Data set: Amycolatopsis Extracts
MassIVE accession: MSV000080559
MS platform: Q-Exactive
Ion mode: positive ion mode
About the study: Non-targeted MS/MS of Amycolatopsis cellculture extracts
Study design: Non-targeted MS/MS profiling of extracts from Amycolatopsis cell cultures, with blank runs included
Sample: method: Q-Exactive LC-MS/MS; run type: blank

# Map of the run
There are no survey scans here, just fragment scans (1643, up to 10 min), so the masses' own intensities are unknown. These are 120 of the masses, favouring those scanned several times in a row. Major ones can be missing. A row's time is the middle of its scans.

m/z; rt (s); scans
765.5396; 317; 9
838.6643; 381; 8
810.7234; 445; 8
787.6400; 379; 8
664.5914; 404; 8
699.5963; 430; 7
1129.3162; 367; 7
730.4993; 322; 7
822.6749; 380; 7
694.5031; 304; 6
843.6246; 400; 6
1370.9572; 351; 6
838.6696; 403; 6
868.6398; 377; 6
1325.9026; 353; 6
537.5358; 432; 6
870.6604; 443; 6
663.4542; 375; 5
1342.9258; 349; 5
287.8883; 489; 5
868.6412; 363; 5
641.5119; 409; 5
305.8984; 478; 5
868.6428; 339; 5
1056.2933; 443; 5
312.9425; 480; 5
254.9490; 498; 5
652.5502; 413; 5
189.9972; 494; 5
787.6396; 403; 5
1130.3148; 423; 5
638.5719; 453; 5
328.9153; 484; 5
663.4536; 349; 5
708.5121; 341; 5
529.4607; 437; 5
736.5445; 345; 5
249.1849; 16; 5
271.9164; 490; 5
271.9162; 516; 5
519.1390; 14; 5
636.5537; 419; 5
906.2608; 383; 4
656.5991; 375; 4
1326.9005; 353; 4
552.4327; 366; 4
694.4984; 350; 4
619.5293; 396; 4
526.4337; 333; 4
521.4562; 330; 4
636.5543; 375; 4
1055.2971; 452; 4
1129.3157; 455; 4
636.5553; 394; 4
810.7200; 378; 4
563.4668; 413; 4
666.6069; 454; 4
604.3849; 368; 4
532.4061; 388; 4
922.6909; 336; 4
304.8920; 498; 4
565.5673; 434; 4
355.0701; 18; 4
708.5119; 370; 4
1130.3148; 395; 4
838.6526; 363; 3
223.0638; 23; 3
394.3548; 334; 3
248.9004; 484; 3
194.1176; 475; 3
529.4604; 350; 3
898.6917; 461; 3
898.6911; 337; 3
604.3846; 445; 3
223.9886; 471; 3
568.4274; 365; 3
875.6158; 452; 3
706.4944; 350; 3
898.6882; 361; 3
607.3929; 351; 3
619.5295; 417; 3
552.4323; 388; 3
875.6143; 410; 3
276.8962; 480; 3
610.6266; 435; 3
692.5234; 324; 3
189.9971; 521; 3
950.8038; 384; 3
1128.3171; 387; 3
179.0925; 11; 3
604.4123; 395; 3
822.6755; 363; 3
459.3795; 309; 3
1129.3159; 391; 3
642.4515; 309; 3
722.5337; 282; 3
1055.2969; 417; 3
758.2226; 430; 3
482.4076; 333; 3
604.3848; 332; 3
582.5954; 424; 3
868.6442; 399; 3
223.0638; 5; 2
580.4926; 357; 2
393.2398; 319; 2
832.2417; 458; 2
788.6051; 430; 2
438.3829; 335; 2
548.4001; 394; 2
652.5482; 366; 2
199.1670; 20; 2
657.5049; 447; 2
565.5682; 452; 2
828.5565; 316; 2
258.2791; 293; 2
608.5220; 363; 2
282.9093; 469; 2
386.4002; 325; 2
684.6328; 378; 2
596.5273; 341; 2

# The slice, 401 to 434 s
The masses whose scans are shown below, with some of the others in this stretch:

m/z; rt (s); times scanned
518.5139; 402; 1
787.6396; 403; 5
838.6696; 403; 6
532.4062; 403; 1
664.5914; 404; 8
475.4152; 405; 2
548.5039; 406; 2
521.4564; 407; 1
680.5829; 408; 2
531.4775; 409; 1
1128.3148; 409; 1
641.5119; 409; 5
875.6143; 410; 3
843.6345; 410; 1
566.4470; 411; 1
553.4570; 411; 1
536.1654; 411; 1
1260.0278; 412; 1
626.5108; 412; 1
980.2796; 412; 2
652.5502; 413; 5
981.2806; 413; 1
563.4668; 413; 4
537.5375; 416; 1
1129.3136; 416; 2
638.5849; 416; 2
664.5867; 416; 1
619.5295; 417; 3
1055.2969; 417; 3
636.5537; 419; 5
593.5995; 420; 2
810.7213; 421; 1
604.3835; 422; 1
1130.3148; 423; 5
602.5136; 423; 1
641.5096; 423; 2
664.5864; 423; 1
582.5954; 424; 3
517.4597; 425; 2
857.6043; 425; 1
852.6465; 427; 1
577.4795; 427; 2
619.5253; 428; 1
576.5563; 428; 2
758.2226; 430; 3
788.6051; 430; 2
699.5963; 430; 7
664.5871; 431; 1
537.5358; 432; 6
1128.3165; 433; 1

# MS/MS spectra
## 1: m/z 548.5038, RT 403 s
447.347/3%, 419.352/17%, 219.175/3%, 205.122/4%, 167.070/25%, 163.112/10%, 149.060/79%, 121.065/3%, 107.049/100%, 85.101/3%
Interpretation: [M+NH4]+ of C35H62O3; a weak lead is Irganox 1076, CCCCCCCCCCCCCCCCCCOC(=O)CCc1cc(C(C)(C)C)c(O)c(C(C)(C)C)c1 or something close to it. (p = 0.68). Class: Fatty Acyls.
Assigned peaks: 419.352 C27H47O3+ | 167.070 C9H11O3+ | 163.112 C11H15O+ | 149.060 C9H9O2+ | 107.049 C7H7O+

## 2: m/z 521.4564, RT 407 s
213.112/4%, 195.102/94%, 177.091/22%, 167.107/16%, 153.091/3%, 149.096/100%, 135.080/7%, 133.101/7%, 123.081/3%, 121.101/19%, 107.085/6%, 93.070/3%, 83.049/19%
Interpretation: Ion formula probably C33H61O4+. (p = 0.65).
Assigned peaks: 213.112 C11H17O4+ | 195.102 C11H15O3+ | 177.091 C11H13O2+ | 167.107 C10H15O2+ | 149.096 C10H13O+ | 135.080 C9H11O+ | 133.101 C10H13+ | 121.101 C9H13+ | 107.085 C8H11+ | 83.049 C5H7O+

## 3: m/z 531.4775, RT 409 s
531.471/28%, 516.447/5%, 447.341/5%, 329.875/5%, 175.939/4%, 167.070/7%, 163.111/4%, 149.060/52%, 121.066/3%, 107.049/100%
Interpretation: Comes out with scan 1, and the two masses fit one molecule, C35H62O3, as [M+NH4]+ there and [M+H]+ here. [M+H]+ of C35H62O3; probably Irganox 1076, CCCCCCCCCCCCCCCCCCOC(=O)CCc1cc(C(C)(C)C)c(O)c(C(C)(C)C)c1 or a near isomer. (p = 0.75). Class: Fatty Acyls.
Assigned peaks: 167.070 C9H11O3+ | 163.111 C11H15O+ | 149.060 C9H9O2+ | 107.049 C7H7O+

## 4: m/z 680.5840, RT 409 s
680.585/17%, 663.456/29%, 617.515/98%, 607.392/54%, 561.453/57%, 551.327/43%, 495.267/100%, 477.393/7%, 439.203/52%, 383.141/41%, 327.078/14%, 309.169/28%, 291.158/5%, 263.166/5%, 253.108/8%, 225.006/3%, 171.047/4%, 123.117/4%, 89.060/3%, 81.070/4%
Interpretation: Ion formula probably C41H78NO6+. Much of the strong signal is not assigned to this ion.

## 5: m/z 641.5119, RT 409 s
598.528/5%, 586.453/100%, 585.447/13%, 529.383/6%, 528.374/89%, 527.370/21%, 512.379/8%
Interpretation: Ion C39H70NaO5+, likely [M+Na]+ of C39H70O5; structure open. Another ion of the same compound would help confirm this. (p = 0.71).
Assigned peaks: 585.447 C35H62NaO5+ | 529.383 C31H54NaO5+ | 527.370 C31H52NaO5+

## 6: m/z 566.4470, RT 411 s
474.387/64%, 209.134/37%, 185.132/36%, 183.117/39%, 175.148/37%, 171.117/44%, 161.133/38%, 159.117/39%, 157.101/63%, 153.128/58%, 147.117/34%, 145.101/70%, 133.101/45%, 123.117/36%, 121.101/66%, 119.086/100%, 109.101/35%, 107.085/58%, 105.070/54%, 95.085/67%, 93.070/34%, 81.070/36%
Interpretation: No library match. Formula candidates: C33H60NO6+ 0.08. Small ions: 171.117 C13H15+, 161.133 C12H17+, 159.117 C12H15+, 145.101 C11H13+, 121.101 C9H13+, 119.086 C9H11+, 109.101 C8H13+, 105.070 C8H9+, 93.070 C7H9+, 81.070 C6H9+.

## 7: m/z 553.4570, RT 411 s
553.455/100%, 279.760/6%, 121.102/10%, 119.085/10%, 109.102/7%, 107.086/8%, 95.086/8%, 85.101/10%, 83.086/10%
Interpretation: Elutes with scan 3, and together they fit one molecule, C35H62O3, as [M+H]+ there and [M+Na]+ here. [M+Na]+ of C35H62O3; probably Irganox 1076, CCCCCCCCCCCCCCCCCCOC(=O)CCc1cc(C(C)(C)C)c(O)c(C(C)(C)C)c1 or a near isomer. (p = 0.73). Class: Fatty Acyls. Another ion of the same compound would help confirm this.
Assigned peaks: 553.455 C35H62NaO3+ (precursor) | 121.102 C9H13+ | 119.085 C9H11+ | 109.102 C8H13+ | 107.086 C8H11+ | 95.086 C7H11+ | 85.101 C6H13+ | 83.086 C6H11+

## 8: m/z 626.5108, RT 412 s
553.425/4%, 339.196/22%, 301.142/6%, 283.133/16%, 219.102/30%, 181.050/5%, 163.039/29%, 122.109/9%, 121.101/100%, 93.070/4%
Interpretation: Ion formula probably C40H68NO4+. (p = 0.69).
Assigned peaks: 339.196 C22H27O3+ | 301.142 C18H21O4+ | 283.133 C18H19O3+ | 219.102 C13H15O3+ | 181.050 C9H9O4+ | 163.039 C9H7O3+ | 121.101 C9H13+

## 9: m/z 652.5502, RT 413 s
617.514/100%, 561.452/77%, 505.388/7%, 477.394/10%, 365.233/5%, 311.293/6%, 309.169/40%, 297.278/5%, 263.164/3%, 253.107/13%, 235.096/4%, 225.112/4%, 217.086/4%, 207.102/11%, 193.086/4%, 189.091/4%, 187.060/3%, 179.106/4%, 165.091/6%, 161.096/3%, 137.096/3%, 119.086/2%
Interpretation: Ion C39H74NO6+, likely [M+NH4]+ of C39H70O6; structure open. This scan alone may not settle the call. (p = 0.70).
Assigned peaks: 617.514 C39H69O5+ | 477.394 C30H53O4+ | 311.293 C20H39O2+ | 309.169 C17H25O5+ | 297.278 C19H37O2+ | 253.107 C13H17O5+ | 235.096 C13H15O4+ | 225.112 C12H17O4+ | 207.102 C12H15O3+ | 165.091 C10H13O2+

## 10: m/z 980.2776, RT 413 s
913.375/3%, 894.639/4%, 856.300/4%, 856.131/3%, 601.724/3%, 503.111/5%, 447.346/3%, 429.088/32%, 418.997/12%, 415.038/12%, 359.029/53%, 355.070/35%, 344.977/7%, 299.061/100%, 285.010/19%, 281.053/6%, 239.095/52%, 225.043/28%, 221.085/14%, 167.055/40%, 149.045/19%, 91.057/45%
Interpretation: Reads as siloxane background ion. (p = 0.95)

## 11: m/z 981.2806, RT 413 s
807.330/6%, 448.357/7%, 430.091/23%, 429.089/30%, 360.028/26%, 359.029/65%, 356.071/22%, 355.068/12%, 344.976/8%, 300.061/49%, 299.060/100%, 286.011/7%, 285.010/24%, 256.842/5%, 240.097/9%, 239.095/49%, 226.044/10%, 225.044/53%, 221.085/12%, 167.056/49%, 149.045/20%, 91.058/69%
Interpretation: Reads as siloxane background ion. (p = 0.95)

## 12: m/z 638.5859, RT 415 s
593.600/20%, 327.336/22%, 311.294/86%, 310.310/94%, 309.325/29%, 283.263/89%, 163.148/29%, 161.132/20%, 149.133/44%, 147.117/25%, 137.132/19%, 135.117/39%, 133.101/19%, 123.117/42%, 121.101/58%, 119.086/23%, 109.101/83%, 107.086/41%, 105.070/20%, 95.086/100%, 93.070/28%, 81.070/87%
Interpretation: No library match. Formula candidates: C43H76NO2+ 0.41. Small ions: 149.133 C11H17+, 133.101 C10H13+, 123.117 C9H15+, 121.101 C9H13+, 119.086 C9H11+, 109.101 C8H13+, 107.086 C8H11+, 105.070 C8H9+, 95.086 C7H11+, 93.070 C7H9+, 81.070 C6H9+.

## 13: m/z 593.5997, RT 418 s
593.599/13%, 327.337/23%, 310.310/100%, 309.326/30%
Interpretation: [M+H]+ of C38H76N2O2; probably CCCCCCCCCCCCCCCCCC(=O)NCCNC(=O)CCCCCCCCCCCCCCCCC or a near isomer. (p = 0.75). Class: Fatty Acyls.
Assigned peaks: 593.599 C38H77N2O2+ (precursor) | 327.337 C20H43N2O+ | 310.310 C20H40NO+ | 309.326 C20H41N2+

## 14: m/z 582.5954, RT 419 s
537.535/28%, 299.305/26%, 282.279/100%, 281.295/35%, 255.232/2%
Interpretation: [M+NH4]+ of C36H72N2O2; a weak lead is N-[2-(hexadecanoylamino)ethyl]octadecanamide, CCCCCCCCCCCCCCCCCC(=O)NCCNC(=O)CCCCCCCCCCCCCCC or something close to it. (p = 0.65).
Assigned peaks: 537.535 C34H69N2O2+ | 299.305 C18H39N2O+ | 282.279 C18H36NO+ | 281.295 C18H37N2+

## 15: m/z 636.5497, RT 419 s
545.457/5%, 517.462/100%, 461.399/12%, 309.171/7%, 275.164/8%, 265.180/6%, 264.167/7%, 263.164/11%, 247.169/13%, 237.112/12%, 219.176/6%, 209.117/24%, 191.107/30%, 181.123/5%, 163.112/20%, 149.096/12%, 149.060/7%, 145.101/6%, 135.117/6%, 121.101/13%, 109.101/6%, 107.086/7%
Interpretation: Ion C39H74NO5+, likely [M+NH4]+ of C39H70O5; structure open. (p = 0.90).
Assigned peaks: 517.462 C34H61O3+ | 461.399 C30H53O3+ | 309.171 C17H25O5+ | 275.164 C17H23O3+ | 265.180 C16H25O3+ | 263.164 C16H23O3+ | 247.169 C16H23O2+ | 237.112 C13H17O4+ | 219.176 C15H23O+ | 209.117 C12H17O3+ | 191.107 C12H15O2+ | 181.123 C11H17O2+ | 163.112 C11H15O+ | 149.096 C10H13O+ | 149.060 C9H9O2+ | 145.101 C11H13+ | 135.117 C10H15+ | 121.101 C9H13+ | 109.101 C8H13+ | 107.086 C8H11+

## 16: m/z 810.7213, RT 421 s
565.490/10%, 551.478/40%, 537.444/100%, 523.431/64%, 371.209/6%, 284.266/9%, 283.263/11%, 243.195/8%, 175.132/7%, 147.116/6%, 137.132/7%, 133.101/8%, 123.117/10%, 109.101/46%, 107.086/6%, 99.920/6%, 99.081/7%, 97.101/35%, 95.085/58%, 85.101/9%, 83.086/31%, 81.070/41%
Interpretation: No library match. Formula: undetermined. Small ions: 123.117 C9H15+, 109.101 C8H13+, 97.101 C7H13+, 85.101 C6H13+, 83.086 C6H11+, 81.070 C6H9+.

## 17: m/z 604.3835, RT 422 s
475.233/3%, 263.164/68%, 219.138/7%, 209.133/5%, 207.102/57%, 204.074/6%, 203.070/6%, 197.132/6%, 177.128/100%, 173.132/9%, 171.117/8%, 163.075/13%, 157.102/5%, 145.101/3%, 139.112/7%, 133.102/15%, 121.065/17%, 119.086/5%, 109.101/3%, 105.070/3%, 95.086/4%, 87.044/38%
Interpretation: [M+NH4]+ of C34H50O8, probably Cc1cc(CCC(=O)OCCOCCOCCOC(=O)CCc2cc(C)c(O)c(C(C)(C)C)c2)cc(C(C)(C)C)c1O. (p = 0.81). Class: Benzene and substituted derivatives.
Assigned peaks: 263.164 C16H23O3+ | 219.138 C14H19O2+ | 209.133 C16H17+ | 207.102 C12H15O3+ | 203.070 C12H11O3+ | 197.132 C15H17+ | 177.128 C12H17O+ | 173.132 C13H17+ | 171.117 C13H15+ | 163.075 C10H11O2+ | 157.102 C12H13+ | 139.112 C9H15O+ | 133.102 C10H13+ | 121.065 C8H9O+ | 119.086 C9H11+ | 95.086 C7H11+ | 87.044 C4H7O2+
Candidates for C34H50O8 [M+NH4]+, with the chance of each: Cc1cc(CCC(=O)OCCOCCOCCOC(=O)CCc2cc(C)c(O)c(C(C)(C)C)c2)cc(C(C)(C)C)c1O, p=81% | none of these, p=19%

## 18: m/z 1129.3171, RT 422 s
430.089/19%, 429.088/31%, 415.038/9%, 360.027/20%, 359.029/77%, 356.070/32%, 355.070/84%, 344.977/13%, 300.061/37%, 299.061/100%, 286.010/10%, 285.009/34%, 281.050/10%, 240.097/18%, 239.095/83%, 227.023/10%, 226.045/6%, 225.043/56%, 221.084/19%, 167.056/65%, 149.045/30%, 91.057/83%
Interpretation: Reads as siloxane background ion. (p = 0.95)

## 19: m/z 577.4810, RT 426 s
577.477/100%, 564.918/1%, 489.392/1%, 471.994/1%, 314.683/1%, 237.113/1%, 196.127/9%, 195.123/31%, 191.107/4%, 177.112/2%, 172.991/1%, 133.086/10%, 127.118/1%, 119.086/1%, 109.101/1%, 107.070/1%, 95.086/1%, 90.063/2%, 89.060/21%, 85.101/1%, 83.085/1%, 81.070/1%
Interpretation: Ion formula probably C34H66NaO5+.
Assigned peaks: 577.477 C34H66NaO5+ (precursor) | 489.392 C29H54NaO4+ | 195.123 C8H19O5+ | 191.107 C12H15O2+ | 109.101 C8H13+ | 107.070 C4H11O3+

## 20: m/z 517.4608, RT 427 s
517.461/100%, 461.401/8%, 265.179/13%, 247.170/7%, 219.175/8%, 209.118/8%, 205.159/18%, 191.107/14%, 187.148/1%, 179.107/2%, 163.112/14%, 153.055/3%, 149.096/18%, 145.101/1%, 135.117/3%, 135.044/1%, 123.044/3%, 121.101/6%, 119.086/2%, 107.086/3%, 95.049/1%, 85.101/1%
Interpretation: Ion formula probably C34H61O3+. (p = 0.51).
Assigned peaks: 517.461 C34H61O3+ (precursor) | 461.401 C30H53O3+ | 265.179 C16H25O3+ | 247.170 C16H23O2+ | 219.175 C15H23O+ | 209.118 C12H17O3+ | 205.159 C14H21O+ | 191.107 C12H15O2+ | 187.148 C14H19+ | 179.107 C11H15O2+ | 163.112 C11H15O+ | 153.055 C8H9O3+ | 149.096 C10H13O+ | 145.101 C11H13+ | 135.117 C10H15+ | 135.044 C8H7O2+ | 123.044 C7H7O2+ | 121.101 C9H13+ | 119.086 C9H11+ | 107.086 C8H11+ | 95.049 C6H7O+ | 85.101 C6H13+

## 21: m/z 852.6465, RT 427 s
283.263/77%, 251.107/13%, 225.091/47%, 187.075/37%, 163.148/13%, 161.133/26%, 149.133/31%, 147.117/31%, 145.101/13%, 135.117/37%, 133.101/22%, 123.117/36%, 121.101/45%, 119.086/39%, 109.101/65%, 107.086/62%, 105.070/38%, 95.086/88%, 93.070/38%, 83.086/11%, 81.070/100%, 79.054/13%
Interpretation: Ion formula probably C49H91NO8P+. (p = 0.59).
Assigned peaks: 283.263 C18H35O2+ | 251.107 C17H15O2+ | 187.075 C12H11O2+ | 163.148 C12H19+ | 161.133 C12H17+ | 149.133 C11H17+ | 147.117 C11H15+ | 145.101 C11H13+ | 135.117 C10H15+ | 133.101 C10H13+ | 123.117 C9H15+ | 121.101 C9H13+ | 119.086 C9H11+ | 109.101 C8H13+ | 107.086 C8H11+ | 105.070 C8H9+ | 95.086 C7H11+ | 93.070 C7H9+ | 83.086 C6H11+ | 81.070 C6H9+ | 79.054 C6H7+

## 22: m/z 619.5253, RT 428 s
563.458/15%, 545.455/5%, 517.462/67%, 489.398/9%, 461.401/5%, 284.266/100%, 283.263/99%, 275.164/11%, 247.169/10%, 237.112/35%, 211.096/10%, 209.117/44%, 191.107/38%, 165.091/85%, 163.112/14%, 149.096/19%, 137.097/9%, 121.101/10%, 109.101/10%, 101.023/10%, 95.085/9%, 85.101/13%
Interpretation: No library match. Formula: undetermined. Losses from the precursor: C4H8 to 563.458. Small ions: 101.023 C4H5O3+, 85.101 C6H13+.

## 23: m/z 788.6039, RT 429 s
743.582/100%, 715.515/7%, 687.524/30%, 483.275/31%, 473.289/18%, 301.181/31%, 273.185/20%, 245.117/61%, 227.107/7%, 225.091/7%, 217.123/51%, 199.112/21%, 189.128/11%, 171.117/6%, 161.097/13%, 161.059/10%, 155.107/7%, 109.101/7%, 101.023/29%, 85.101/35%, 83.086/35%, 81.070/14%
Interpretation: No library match. Formula: undetermined. Losses from the precursor: CH3NO to 743.582. Small ions: 101.023 C4H5O3+, 85.101 C6H13+, 83.086 C6H11+, 81.070 C6H9+.

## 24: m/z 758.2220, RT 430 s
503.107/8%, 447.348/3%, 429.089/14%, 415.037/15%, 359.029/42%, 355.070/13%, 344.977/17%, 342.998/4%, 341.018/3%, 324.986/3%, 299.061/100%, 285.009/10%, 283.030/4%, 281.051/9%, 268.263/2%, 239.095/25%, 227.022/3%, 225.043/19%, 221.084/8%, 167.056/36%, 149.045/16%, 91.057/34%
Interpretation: Reads as siloxane background ion. (p = 0.95)

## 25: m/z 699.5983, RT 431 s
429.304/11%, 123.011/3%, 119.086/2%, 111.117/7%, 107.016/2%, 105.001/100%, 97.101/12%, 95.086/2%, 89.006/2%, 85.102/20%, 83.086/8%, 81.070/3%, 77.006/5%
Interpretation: Ion formula probably C42H83O5S+. (p = 0.58).
Assigned peaks: 429.304 C24H45O4S+ | 111.117 C8H15+ | 105.001 C3H5O2S+ | 97.101 C7H13+ | 85.102 C6H13+ | 83.086 C6H11+ | 77.006 C2H5OS+
Candidates for C42H82O5S [M+H]+, with the chance of each: octadecyl 3-(3-octadecoxy-3-oxopropyl)sulfinylpropanoate, CCCCCCCCCCCCCCCCCCOC(=O)CCS(=O)CCC(=O)OCCCCCCCCCCCCCCCCCC, p=23% | CC(C)CCCCCCCCCCCCCCCOC(=O)CC[S+]([O-])CCC(=O)OCCCCCCCCCCCCCCCC(C)C (in silico), p=3% | none of these, p=74%

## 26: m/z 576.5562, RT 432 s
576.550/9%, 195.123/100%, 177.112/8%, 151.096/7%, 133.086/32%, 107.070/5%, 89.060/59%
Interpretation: Ion C34H74NO5+, likely [M+NH4]+ of C34H70O5; structure open. (p = 0.87).
Assigned peaks: 195.123 C8H19O5+ | 151.096 C6H15O4+ | 107.070 C4H11O3+
Candidates for C34H70O5 [M+NH4]+, with the chance of each: CCCCCCCCCCCCCCCCCCCCCCCCCCOCCOCCOCCOCCO (in silico), p=17% | CCCCCCCCCCCCCOCCOCCOCCOCCOCCCCCCCCCCCCC, p=7% | none of these, p=76%

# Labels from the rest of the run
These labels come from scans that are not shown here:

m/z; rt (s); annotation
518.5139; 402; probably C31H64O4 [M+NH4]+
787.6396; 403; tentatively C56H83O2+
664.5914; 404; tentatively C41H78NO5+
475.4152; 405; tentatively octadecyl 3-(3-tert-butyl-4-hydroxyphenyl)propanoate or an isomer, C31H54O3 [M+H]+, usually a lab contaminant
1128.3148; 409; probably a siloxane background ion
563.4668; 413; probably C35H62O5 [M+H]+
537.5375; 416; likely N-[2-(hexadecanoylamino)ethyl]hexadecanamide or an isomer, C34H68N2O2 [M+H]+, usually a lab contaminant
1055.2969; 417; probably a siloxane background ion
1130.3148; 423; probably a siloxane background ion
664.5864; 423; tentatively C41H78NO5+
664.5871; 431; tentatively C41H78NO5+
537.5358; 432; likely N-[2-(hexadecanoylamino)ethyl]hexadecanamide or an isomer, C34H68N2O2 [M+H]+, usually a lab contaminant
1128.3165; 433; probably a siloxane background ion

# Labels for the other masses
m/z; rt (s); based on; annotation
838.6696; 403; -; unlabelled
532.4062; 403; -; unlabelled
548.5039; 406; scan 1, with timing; probably [M+NH4]+ of the molecule that gives 531.4775 (likely Irganox 1076 or an isomer), usually a lab contaminant
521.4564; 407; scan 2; tentatively C33H61O4+
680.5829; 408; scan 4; tentatively C41H78NO6+ (the spectrum may be mixed)
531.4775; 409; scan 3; likely Irganox 1076 or an isomer, C35H62O3 [M+H]+, usually a lab contaminant
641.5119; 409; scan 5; probably C39H70O5 [M+Na]+
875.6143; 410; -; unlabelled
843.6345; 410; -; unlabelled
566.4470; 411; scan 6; unlabelled
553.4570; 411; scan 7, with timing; probably [M+Na]+ of the molecule that gives 531.4775 (likely Irganox 1076 or an isomer), usually a lab contaminant
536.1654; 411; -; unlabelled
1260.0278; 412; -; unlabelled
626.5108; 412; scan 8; tentatively C40H68NO4+
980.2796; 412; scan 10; probably a siloxane background ion
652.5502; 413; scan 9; probably C39H70O6 [M+NH4]+
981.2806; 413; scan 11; probably a siloxane background ion
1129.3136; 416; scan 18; probably a siloxane background ion
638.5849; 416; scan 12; unlabelled
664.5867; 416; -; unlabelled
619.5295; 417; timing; probably [M+H]+ of the molecule that gives 636.5537 (C39H70O5)
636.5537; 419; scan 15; probably C39H70O5 [M+NH4]+
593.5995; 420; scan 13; likely CCCCCCCCCCCCCCCCCC(=O)NCCNC(=O)CCCCCCCCCCCCCCCCC or an isomer, C38H76N2O2 [M+H]+, usually a lab contaminant
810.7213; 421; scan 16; unlabelled
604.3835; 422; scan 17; likely Cc1cc(CCC(=O)OCCOCCOCCOC(=O)CCc2cc(C)c(O)c(C(C)(C)C)c2)cc(C(C)(C)C)c1O, C34H50O8 [M+NH4]+, usually a lab contaminant
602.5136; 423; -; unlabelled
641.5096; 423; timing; probably [M+Na]+ of the molecule that gives 636.5537 (C39H70O5)
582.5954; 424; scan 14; tentatively N-[2-(hexadecanoylamino)ethyl]octadecanamide or an isomer, C36H72N2O2 [M+NH4]+, usually a lab contaminant
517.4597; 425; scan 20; tentatively C34H61O3+
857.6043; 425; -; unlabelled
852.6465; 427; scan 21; tentatively C49H91NO8P+
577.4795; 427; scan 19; tentatively C34H66NaO5+
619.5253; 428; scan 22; unlabelled
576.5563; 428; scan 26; probably C34H70O5 [M+NH4]+
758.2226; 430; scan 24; probably a siloxane background ion
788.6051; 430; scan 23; unlabelled
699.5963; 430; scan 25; tentatively C42H83O5S+

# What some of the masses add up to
- At 409 s, 3 masses probably come from one molecule, likely Irganox 1076 or an isomer (C35H62O3), usually a lab contaminant: 531.4775 [M+H]+, 553.4570 [M+Na]+ and 548.5039 [M+NH4]+.
- At 419 s, 3 masses probably come from one molecule, C39H70O5: 636.5537 [M+NH4]+, 619.5295 [M+H]+ and 641.5096 [M+Na]+.